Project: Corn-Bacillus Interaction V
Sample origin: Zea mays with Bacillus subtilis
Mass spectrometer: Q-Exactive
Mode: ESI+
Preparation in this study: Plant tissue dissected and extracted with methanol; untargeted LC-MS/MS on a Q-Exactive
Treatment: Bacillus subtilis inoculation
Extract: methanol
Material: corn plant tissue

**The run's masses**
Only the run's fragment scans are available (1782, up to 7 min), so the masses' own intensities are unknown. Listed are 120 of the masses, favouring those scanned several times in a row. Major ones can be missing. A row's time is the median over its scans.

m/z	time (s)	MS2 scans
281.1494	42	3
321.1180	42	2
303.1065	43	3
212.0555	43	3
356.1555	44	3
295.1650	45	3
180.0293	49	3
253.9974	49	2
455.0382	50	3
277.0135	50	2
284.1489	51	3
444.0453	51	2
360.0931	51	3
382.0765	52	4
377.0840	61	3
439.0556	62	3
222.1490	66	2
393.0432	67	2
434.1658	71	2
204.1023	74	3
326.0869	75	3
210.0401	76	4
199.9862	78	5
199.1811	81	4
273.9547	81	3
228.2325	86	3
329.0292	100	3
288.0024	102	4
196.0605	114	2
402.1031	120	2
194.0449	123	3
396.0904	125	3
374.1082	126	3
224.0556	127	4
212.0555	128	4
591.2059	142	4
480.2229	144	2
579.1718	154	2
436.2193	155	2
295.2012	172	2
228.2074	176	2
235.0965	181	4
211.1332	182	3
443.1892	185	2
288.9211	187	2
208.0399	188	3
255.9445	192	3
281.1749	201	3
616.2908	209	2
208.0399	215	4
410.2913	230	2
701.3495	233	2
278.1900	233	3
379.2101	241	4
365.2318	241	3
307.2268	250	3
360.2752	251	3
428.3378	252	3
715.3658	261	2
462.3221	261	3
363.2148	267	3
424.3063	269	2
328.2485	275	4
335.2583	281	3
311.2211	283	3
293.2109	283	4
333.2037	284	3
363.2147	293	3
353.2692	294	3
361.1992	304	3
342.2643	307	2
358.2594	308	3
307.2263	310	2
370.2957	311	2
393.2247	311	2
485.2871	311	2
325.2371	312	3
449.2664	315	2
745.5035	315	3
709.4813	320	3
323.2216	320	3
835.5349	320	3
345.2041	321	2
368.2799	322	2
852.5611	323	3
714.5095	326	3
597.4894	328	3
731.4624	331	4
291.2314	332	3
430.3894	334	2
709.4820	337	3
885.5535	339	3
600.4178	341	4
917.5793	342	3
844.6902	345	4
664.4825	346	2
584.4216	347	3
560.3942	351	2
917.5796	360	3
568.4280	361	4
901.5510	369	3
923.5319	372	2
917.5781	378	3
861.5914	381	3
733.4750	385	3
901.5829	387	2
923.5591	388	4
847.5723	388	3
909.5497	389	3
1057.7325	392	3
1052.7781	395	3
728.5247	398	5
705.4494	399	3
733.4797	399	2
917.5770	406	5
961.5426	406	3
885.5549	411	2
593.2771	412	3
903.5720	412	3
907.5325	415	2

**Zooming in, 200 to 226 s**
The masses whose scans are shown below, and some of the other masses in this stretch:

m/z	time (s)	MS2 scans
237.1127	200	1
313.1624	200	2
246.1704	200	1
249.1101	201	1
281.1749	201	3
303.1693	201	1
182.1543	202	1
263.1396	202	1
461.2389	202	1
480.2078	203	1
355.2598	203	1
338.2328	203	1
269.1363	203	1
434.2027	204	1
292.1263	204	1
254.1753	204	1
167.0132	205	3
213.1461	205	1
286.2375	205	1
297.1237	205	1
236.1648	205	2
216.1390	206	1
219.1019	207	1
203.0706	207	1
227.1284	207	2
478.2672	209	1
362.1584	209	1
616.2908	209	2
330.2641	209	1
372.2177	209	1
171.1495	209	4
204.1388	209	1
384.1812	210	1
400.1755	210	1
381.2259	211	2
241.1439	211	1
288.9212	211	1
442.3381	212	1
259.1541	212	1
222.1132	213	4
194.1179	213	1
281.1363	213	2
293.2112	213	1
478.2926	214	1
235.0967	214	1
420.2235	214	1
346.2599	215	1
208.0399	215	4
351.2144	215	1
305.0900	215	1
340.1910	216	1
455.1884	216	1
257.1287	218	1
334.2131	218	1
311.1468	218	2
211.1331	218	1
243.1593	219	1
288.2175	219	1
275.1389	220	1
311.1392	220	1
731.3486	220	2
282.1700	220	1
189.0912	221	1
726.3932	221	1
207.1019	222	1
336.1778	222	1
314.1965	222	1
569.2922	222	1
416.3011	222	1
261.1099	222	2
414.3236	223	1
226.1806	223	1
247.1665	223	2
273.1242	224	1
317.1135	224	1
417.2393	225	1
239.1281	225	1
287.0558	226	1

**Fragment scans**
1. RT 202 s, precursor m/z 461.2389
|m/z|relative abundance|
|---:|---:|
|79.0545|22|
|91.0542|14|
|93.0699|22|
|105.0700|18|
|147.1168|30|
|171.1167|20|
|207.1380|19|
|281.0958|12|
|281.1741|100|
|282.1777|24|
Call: Likely formula C22H36O10 ([M+H]+, ion C22H37O10+). (p = 0.94).
Assigned peaks:
79.0545 = C6H7+
91.0542 = C7H7+
93.0699 = C7H9+
105.0700 = C8H9+
147.1168 = C11H15+
171.1167 = C13H15+
207.1380 = C13H19O2+
281.1741 = C16H25O4+

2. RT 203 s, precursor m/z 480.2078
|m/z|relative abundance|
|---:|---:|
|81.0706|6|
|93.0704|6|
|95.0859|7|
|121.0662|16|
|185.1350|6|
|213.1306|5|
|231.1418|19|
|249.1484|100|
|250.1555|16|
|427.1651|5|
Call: By mass alone: 95.0859 C7H11+, 93.0704 C7H9+, 81.0706 C6H9+.

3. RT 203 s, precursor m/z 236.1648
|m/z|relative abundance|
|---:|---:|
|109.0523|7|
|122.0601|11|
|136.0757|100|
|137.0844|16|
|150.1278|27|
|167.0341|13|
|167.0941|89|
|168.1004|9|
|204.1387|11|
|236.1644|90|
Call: Ion formula C14H22NO2+; adduct and structure open. (p = 0.99).
Assigned peaks:
122.0601 = C7H8NO+
136.0757 = C8H10NO+
137.0844 = C8H11NO+•
150.1278 = C10H16N+ loss of C4H6O2
167.0941 = C9H13NO2+•
204.1387 = C13H18NO+ loss of CH4O
236.1644 = precursor

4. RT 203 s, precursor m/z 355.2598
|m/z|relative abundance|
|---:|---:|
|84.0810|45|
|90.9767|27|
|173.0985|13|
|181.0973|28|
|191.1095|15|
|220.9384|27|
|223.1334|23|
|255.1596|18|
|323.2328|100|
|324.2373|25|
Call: Best ion formula, uncertain: C19H35N2O4+. This ion alone may not settle the call. (p = 0.63).
Assigned peaks:
84.0810 = C5H10N+
181.0973 = C9H13N2O2+
223.1334 = C13H19O3+
255.1596 = C14H23O4+
323.2328 = C18H31N2O3+ loss of CH4O

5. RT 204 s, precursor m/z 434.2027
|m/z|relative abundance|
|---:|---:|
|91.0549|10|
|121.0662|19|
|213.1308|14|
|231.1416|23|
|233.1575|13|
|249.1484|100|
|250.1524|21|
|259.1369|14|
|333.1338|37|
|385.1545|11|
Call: Likely formula C19H28O10 ([M+NH4]+, ion C19H32NO10+). A better scan would help confirm this. (p = 0.71).
Assigned peaks:
91.0549 = C7H7+
249.1484 = C15H21O3+
333.1338 = C18H21O6+

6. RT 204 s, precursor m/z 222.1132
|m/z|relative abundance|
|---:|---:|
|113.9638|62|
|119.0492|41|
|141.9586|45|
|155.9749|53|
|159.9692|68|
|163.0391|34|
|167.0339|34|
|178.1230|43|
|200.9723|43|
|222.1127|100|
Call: Ion formula C12H16NO3+; adduct and structure open. A better scan would help confirm this. Much of the strong signal is not assigned to this ion.

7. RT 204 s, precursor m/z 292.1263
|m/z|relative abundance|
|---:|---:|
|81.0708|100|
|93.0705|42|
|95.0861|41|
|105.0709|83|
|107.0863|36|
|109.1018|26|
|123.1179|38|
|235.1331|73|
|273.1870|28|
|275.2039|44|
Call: By mass alone: 109.1018 C8H13+, 107.0863 C8H11+, 95.0861 C7H11+, 93.0705 C7H9+.

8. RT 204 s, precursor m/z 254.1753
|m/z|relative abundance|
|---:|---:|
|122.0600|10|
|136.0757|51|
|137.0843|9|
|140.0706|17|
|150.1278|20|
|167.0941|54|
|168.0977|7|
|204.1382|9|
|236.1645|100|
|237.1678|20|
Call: Likely formula C14H23NO3 ([M+H]+, ion C14H24NO3+). (p = 0.95).
Assigned peaks:
122.0600 = C7H8NO+
136.0757 = C8H10NO+
140.0706 = C7H10NO2+
150.1278 = C10H16N+
167.0941 = C9H13NO2+•
204.1382 = C13H18NO+
236.1645 = C14H22NO2+ loss of H2O

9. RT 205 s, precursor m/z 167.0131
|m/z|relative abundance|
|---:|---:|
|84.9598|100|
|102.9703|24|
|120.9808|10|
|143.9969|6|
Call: Reads as inorganic or metal-containing ion. (p = 0.80)

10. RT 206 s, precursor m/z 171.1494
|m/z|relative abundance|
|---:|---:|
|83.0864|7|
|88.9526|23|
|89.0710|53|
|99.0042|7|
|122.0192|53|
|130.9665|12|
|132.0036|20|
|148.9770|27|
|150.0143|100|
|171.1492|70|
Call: Best ion formula, uncertain: C9H19N2O+. This spectrum alone may not be enough to confirm it. Much of the strong signal is not assigned to this ion.

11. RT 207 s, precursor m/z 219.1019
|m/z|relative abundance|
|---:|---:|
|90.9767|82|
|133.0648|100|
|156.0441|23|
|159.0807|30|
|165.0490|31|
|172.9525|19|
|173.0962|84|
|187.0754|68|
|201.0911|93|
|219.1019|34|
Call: Likely formula C13H14O3 ([M+H]+, ion C13H15O3+). (p = 0.81).
Assigned peaks:
133.0648 = C9H9O+ loss of C4H6O2
159.0807 = C11H11O+ loss of C2H4O2
173.0962 = C12H13O+ loss of CH2O2
187.0754 = C12H11O2+ loss of CH4O
201.0911 = C13H13O2+ loss of H2O
219.1019 = precursor

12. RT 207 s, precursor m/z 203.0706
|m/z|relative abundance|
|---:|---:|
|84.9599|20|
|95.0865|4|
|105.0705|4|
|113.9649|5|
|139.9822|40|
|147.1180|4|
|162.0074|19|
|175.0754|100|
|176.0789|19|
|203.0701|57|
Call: Best ion formula, uncertain: C12H11O3+. (p = 0.78).
Assigned peaks:
105.0705 = C8H9+ loss of C4H2O3
175.0754 = C11H11O2+ loss of CO
203.0701 = precursor

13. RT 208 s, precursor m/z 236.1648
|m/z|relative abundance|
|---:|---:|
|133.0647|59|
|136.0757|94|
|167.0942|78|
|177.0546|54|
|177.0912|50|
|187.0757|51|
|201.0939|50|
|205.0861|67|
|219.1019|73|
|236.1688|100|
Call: Elutes with scan 8, and the two masses fit one molecule, C14H23NO3, as [M+H]+ there and [M+H-H2O]+ here. Without that clue: Precursor loses C3H9N to 177.0912. By mass alone: 136.0757 C8H10NO+. Possible markers: 136.0757 (tyrosine immonium).

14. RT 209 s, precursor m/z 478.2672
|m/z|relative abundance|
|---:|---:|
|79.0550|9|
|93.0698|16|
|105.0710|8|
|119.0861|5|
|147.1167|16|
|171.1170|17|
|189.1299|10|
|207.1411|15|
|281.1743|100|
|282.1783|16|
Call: Likely formula C22H36O10 ([M+NH4]+, ion C22H40NO10+). (p = 0.98).
Assigned peaks:
79.0550 = C6H7+
93.0698 = C7H9+
119.0861 = C9H11+
147.1167 = C11H15+
171.1170 = C13H15+
281.1743 = C16H25O4+

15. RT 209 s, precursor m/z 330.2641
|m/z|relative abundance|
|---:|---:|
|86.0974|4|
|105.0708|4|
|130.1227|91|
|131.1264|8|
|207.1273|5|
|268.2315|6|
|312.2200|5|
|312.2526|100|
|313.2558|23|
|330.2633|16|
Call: Ion formula C18H36NO4+; adduct and structure open. A better scan would help confirm this. (p = 0.94).
Assigned peaks:
86.0974 = C5H12N+
130.1227 = C7H16NO+
312.2526 = C18H34NO3+ loss of H2O
330.2633 = precursor

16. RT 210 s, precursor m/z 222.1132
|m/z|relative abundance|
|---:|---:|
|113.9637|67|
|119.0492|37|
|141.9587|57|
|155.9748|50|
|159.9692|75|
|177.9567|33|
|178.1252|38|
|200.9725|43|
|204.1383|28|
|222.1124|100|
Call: Best ion formula, uncertain: C12H16NO3+. A better scan would help confirm this. Much of the strong signal is not assigned to this ion.

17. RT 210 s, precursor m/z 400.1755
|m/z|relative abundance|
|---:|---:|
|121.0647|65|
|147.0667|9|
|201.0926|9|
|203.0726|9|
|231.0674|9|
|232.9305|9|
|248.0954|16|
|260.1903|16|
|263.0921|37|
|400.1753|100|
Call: By mass alone: 147.0667 C7H7N4+, 121.0647 C8H9O+.

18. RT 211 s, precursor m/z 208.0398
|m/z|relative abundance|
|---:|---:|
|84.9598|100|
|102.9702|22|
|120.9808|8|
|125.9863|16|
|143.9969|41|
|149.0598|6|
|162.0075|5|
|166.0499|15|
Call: Likely calcium adduct ion: CaC7H10N3O2+. (p = 0.80)

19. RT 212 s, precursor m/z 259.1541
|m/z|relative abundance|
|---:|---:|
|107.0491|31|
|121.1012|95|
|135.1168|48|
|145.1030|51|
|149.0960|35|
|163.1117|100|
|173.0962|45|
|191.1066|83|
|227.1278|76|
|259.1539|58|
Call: Likely formula C13H22O5 ([M+H]+, ion C13H23O5+). (p = 0.99).
Assigned peaks:
107.0491 = C7H7O+
121.1012 = C9H13+
135.1168 = C10H15+
149.0960 = C10H13O+
163.1117 = C11H15O+
173.0962 = C12H13O+
191.1066 = C12H15O2+
227.1278 = C12H19O4+ loss of CH4O
259.1539 = precursor

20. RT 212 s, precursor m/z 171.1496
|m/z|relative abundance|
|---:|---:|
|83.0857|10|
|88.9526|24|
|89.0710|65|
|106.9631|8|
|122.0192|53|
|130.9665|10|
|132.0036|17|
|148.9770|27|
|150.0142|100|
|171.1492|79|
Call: Best ion formula, uncertain: C9H19N2O+. This spectrum alone may not be enough to confirm it. Much of the strong signal is not assigned to this ion.

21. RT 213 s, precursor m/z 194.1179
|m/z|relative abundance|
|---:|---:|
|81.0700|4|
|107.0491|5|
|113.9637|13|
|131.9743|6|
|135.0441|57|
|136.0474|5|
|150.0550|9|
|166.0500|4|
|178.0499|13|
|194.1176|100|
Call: Likely formula C11H15NO2 ([M+H]+, ion C11H16NO2+). (p = 0.73).
Assigned peaks:
81.0700 = C6H9+
107.0491 = C7H7O+ loss of C4H9NO
135.0441 = C8H7O2+ loss of C3H9N
150.0550 = C8H8NO2+ loss of C3H8
194.1176 = precursor

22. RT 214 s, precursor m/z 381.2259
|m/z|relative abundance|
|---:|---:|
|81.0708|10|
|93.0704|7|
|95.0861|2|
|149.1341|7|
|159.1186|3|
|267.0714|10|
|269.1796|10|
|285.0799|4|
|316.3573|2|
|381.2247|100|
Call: By mass alone: 95.0861 C7H11+, 93.0704 C7H9+.

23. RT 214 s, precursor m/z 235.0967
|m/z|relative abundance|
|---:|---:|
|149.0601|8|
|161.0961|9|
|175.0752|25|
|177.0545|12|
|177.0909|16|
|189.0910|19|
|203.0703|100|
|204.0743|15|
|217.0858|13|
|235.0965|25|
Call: Likely formula C13H14O4 ([M+H]+, ion C13H15O4+). (p = 0.90).
Assigned peaks:
149.0601 = C9H9O2+ loss of C4H6O2
161.0961 = C11H13O+ loss of C2H2O3
175.0752 = C11H11O2+ loss of C2H4O2
177.0545 = C10H9O3+ loss of C3H6O
177.0909 = C11H13O2+ loss of C2H2O2
189.0910 = C12H13O2+ loss of CH2O2
203.0703 = C12H11O3+ loss of CH4O
217.0858 = C13H13O3+ loss of H2O
235.0965 = precursor

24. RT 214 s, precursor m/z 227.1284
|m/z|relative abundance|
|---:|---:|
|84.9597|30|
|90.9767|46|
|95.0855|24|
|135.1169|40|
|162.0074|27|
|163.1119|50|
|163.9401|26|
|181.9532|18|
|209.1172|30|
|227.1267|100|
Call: Best ion formula, uncertain: C12H19O4+.

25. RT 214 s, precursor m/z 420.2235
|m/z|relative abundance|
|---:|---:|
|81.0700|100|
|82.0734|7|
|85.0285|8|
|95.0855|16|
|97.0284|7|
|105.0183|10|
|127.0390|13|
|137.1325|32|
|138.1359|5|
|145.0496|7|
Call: Likely formula C19H30O9 ([M+NH4]+, ion C19H34NO9+). (p = 0.98).
Assigned peaks:
81.0700 = C6H9+
85.0285 = C4H5O2+
95.0855 = C7H11+
97.0284 = C5H5O2+
105.0183 = C3H5O4+
127.0390 = C6H7O3+
137.1325 = C10H17+
145.0496 = C6H9O4+
Candidates for C19H30O9 [M+NH4]+, with the chance of each:
0.44 C=CC(C)(CCC=C(C)C)OC1OC(COC(=O)CC(=O)O)C(O)C(O)C1O
0.33 CC(C)=CCCC(C)=CCOC1OC(COC(=O)CC(=O)O)C(O)C(O)C1O
0.23 not listed

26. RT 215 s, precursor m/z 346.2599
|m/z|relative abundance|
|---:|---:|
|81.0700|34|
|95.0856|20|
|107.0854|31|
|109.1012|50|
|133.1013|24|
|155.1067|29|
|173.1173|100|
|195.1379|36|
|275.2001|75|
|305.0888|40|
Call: Likely formula C18H32O5 ([M+NH4]+, ion C18H36NO5+). (p = 0.96).
Assigned peaks:
81.0700 = C6H9+
95.0856 = C7H11+
107.0854 = C8H11+
109.1012 = C8H13+
133.1013 = C10H13+
155.1067 = C9H15O2+
173.1173 = C9H17O3+
275.2001 = C18H27O2+

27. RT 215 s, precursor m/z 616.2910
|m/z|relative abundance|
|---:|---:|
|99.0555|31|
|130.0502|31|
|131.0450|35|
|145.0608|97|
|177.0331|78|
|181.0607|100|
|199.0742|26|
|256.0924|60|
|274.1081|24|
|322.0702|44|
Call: By mass alone: 145.0608 C5H9N2O3+, 130.0502 C5H8NO3+, 99.0555 C4H7N2O+.

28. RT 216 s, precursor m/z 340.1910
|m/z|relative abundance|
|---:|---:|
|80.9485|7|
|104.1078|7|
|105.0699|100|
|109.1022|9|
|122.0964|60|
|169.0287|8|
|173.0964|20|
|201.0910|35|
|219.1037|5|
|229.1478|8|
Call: Best ion formula, uncertain: C21H26NO3+. (p = 0.86).
Assigned peaks:
104.1078 = C5H14NO+
105.0699 = C8H9+
109.1022 = C8H13+
122.0964 = C8H12N+
173.0964 = C12H13O+
201.0910 = C13H13O2+

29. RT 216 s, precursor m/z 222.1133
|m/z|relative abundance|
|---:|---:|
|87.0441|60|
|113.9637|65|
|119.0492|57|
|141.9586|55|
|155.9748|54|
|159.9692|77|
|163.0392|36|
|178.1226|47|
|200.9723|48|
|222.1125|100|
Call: Best ion formula, uncertain: C12H16NO3+. Much of the strong signal is not assigned to this ion.

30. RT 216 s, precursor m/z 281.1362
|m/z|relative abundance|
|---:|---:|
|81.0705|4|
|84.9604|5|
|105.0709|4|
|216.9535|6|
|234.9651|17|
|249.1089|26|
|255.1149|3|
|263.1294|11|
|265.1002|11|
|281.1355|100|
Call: Elutes with scan 19, and the two masses fit one molecule, C13H22O5, as [M+H]+ there and [M+Na]+ here. So this ion is probably C13H22NaO5+.

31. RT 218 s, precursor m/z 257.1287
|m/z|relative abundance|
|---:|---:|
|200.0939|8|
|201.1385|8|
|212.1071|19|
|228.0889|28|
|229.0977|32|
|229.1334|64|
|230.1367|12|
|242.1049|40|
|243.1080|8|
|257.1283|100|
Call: Ion formula C15H17N2O2+; adduct and structure open. (p = 1.00).
Assigned peaks:
200.0939 = C12H12N2O+•
201.1385 = C13H17N2+ loss of C2O2
212.1071 = C14H14NO+ loss of CH3NO
228.0889 = C13H12N2O2+•
229.0977 = C13H13N2O2+ loss of C2H4
229.1334 = C14H17N2O+ loss of CO
242.1049 = C14H14N2O2+•
257.1283 = precursor

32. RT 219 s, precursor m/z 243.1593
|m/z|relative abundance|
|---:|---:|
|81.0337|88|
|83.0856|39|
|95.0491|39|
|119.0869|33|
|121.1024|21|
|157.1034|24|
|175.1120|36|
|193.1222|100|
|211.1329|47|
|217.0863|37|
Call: Likely formula C13H22O4 ([M+H]+, ion C13H23O4+). (p = 0.94).
Assigned peaks:
81.0337 = C5H5O+
83.0856 = C6H11+
95.0491 = C6H7O+
175.1120 = C12H15O+
193.1222 = C12H17O2+
211.1329 = C12H19O3+ loss of CH4O

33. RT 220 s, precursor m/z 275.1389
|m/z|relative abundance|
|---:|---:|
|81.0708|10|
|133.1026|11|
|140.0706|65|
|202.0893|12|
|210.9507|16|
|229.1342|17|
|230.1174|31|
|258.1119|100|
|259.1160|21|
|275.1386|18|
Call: Ion formula C15H19N2O3+; adduct and structure open. (p = 0.98).
Assigned peaks:
81.0708 = C6H9+
140.0706 = C7H10NO2+
229.1342 = C14H17N2O+ loss of CH2O2
230.1174 = C14H16NO2+ loss of CH3NO
258.1119 = C15H16NO3+ loss of NH3
275.1386 = precursor

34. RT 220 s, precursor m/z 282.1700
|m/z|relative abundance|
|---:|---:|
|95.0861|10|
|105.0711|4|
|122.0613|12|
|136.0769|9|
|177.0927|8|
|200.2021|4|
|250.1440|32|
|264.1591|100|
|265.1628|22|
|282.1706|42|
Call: Likely formula C15H23NO4 ([M+H]+, ion C15H24NO4+). (p = 0.85).
Assigned peaks:
95.0861 = C7H11+
250.1440 = C14H20NO3+ loss of CH4O
264.1591 = C15H22NO3+ loss of H2O
282.1706 = precursor

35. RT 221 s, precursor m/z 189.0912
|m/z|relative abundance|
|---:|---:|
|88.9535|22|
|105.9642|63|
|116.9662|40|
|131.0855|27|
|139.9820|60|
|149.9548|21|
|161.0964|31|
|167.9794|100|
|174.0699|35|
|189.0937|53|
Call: Precursor loses CO to 161.0964. By mass alone: 131.0855 C10H11+.

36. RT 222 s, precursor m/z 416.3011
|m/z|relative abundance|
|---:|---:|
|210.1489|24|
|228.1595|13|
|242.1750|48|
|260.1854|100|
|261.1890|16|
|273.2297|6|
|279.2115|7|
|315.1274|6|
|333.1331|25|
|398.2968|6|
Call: Candidate ion formulas, none certain: C22H42NO6+, score 0.40.

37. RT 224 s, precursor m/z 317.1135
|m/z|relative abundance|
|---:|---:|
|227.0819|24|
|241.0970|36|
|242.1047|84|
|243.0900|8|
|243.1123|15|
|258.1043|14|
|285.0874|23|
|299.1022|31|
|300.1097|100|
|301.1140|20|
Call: Best ion formula, uncertain: C16H17N2O5+. (p = 0.65).
Assigned peaks:
227.0819 = C13H11N2O2+ loss of C3H6O3
241.0970 = C14H13N2O2+ loss of C2H4O3
242.1047 = C14H14N2O2+•
243.1123 = C14H15N2O2+ loss of C2H2O3
285.0874 = C15H13N2O4+ loss of CH4O
299.1022 = C16H15N2O4+ loss of H2O
300.1097 = C16H16N2O4+•
Candidates for C16H16N2O5 [M+H]+, with the chance of each:
0.35 COC(=O)c1c(C)nc(C)c(C(=O)OC)c1-c1ccc[n+]([O-])c1
0.13 Streptoarylpyrazole A, COC(=O)C=Cc1ccc(-n2cc[n+]([O-])c(C)c2=O)c(OC)c1
0.52 not listed

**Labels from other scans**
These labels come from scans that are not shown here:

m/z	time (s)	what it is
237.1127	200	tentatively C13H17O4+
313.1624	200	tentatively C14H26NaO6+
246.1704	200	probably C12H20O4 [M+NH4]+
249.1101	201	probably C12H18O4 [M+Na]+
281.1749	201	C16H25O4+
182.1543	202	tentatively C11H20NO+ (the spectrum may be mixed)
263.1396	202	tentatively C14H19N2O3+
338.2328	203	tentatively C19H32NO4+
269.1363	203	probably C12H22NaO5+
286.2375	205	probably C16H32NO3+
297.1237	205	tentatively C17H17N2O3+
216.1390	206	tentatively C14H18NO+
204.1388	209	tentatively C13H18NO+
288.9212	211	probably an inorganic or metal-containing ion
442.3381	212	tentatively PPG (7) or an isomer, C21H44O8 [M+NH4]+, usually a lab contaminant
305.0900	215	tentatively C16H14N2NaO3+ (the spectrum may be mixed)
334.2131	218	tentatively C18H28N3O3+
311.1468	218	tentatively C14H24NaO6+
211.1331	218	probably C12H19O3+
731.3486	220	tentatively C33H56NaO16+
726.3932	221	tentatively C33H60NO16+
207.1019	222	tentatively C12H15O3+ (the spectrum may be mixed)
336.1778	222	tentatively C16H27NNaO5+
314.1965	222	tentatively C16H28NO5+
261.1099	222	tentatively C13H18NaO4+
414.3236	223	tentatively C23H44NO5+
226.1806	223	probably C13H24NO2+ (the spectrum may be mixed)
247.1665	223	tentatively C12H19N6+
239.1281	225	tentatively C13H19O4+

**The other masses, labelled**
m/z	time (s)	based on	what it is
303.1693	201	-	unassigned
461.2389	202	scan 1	probably C22H36O10 [M+H]+
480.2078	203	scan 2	unassigned
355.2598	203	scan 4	tentatively C19H35N2O4+
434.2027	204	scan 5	probably C19H28O10 [M+NH4]+
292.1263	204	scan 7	unassigned
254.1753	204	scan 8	probably C14H23NO3 [M+H]+
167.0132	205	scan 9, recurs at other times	probably an inorganic or metal-containing ion (perhaps background, or a peak's tail)
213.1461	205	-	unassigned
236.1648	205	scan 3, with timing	probably [M+H-H2O]+ of the molecule that gives 254.1753 (C14H23NO3)
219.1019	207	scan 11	probably C13H14O3 [M+H]+
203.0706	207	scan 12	tentatively C12H11O3+
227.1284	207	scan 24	tentatively C12H19O4+
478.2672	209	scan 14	probably C22H36O10 [M+NH4]+
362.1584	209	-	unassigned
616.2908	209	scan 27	unassigned
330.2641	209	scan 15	probably C18H36NO4+
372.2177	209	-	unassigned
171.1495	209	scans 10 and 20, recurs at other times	tentatively C9H19N2O+ (the spectrum may be mixed) (perhaps background, or a peak's tail)
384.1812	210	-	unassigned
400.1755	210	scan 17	unassigned
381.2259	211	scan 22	unassigned
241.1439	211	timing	probably [M+H-H2O]+ of the molecule that gives 259.1541 (C13H22O5)
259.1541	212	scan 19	probably C13H22O5 [M+H]+
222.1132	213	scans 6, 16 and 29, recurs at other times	probably C12H16NO3+ (the spectrum may be mixed) (perhaps background, or a peak's tail)
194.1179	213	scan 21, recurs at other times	probably C11H15NO2 [M+H]+ (perhaps background, or a peak's tail)
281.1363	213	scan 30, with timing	probably [M+Na]+ of the molecule that gives 259.1541 (C13H22O5)
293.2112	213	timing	probably [M+H-2H2O]+ of the molecule that gives 346.2599 (C18H32O5)
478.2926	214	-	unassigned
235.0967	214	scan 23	probably C13H14O4 [M+H]+
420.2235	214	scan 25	probably C19H30O9 [M+NH4]+
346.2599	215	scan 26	probably C18H32O5 [M+NH4]+
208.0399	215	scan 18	probably a calcium adduct ion
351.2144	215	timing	probably [M+Na]+ of the molecule that gives 346.2599 (C18H32O5)
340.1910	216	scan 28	tentatively C21H26NO3+
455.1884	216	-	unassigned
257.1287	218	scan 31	C15H17N2O2+
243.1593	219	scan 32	probably C13H22O4 [M+H]+
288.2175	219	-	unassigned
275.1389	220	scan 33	C15H19N2O3+
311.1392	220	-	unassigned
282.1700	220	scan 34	probably C15H23NO4 [M+H]+
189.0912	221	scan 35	unassigned
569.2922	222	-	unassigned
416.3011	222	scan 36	unassigned
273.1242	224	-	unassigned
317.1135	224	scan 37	tentatively C16H17N2O5+
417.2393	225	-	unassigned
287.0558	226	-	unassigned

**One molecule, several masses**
- At 204 s, 2 masses probably come from one molecule, C14H23NO3: 254.1753 [M+H]+ and 236.1648 [M+H-H2O]+.
- At 212 s, 3 masses probably come from one molecule, C13H22O5: 259.1541 [M+H]+, 281.1363 [M+Na]+ and 241.1439 [M+H-H2O]+.
- At 215 s, 3 masses probably come from one molecule, C18H32O5: 346.2599 [M+NH4]+, 351.2144 [M+Na]+ and 293.2112 [M+H-2H2O]+.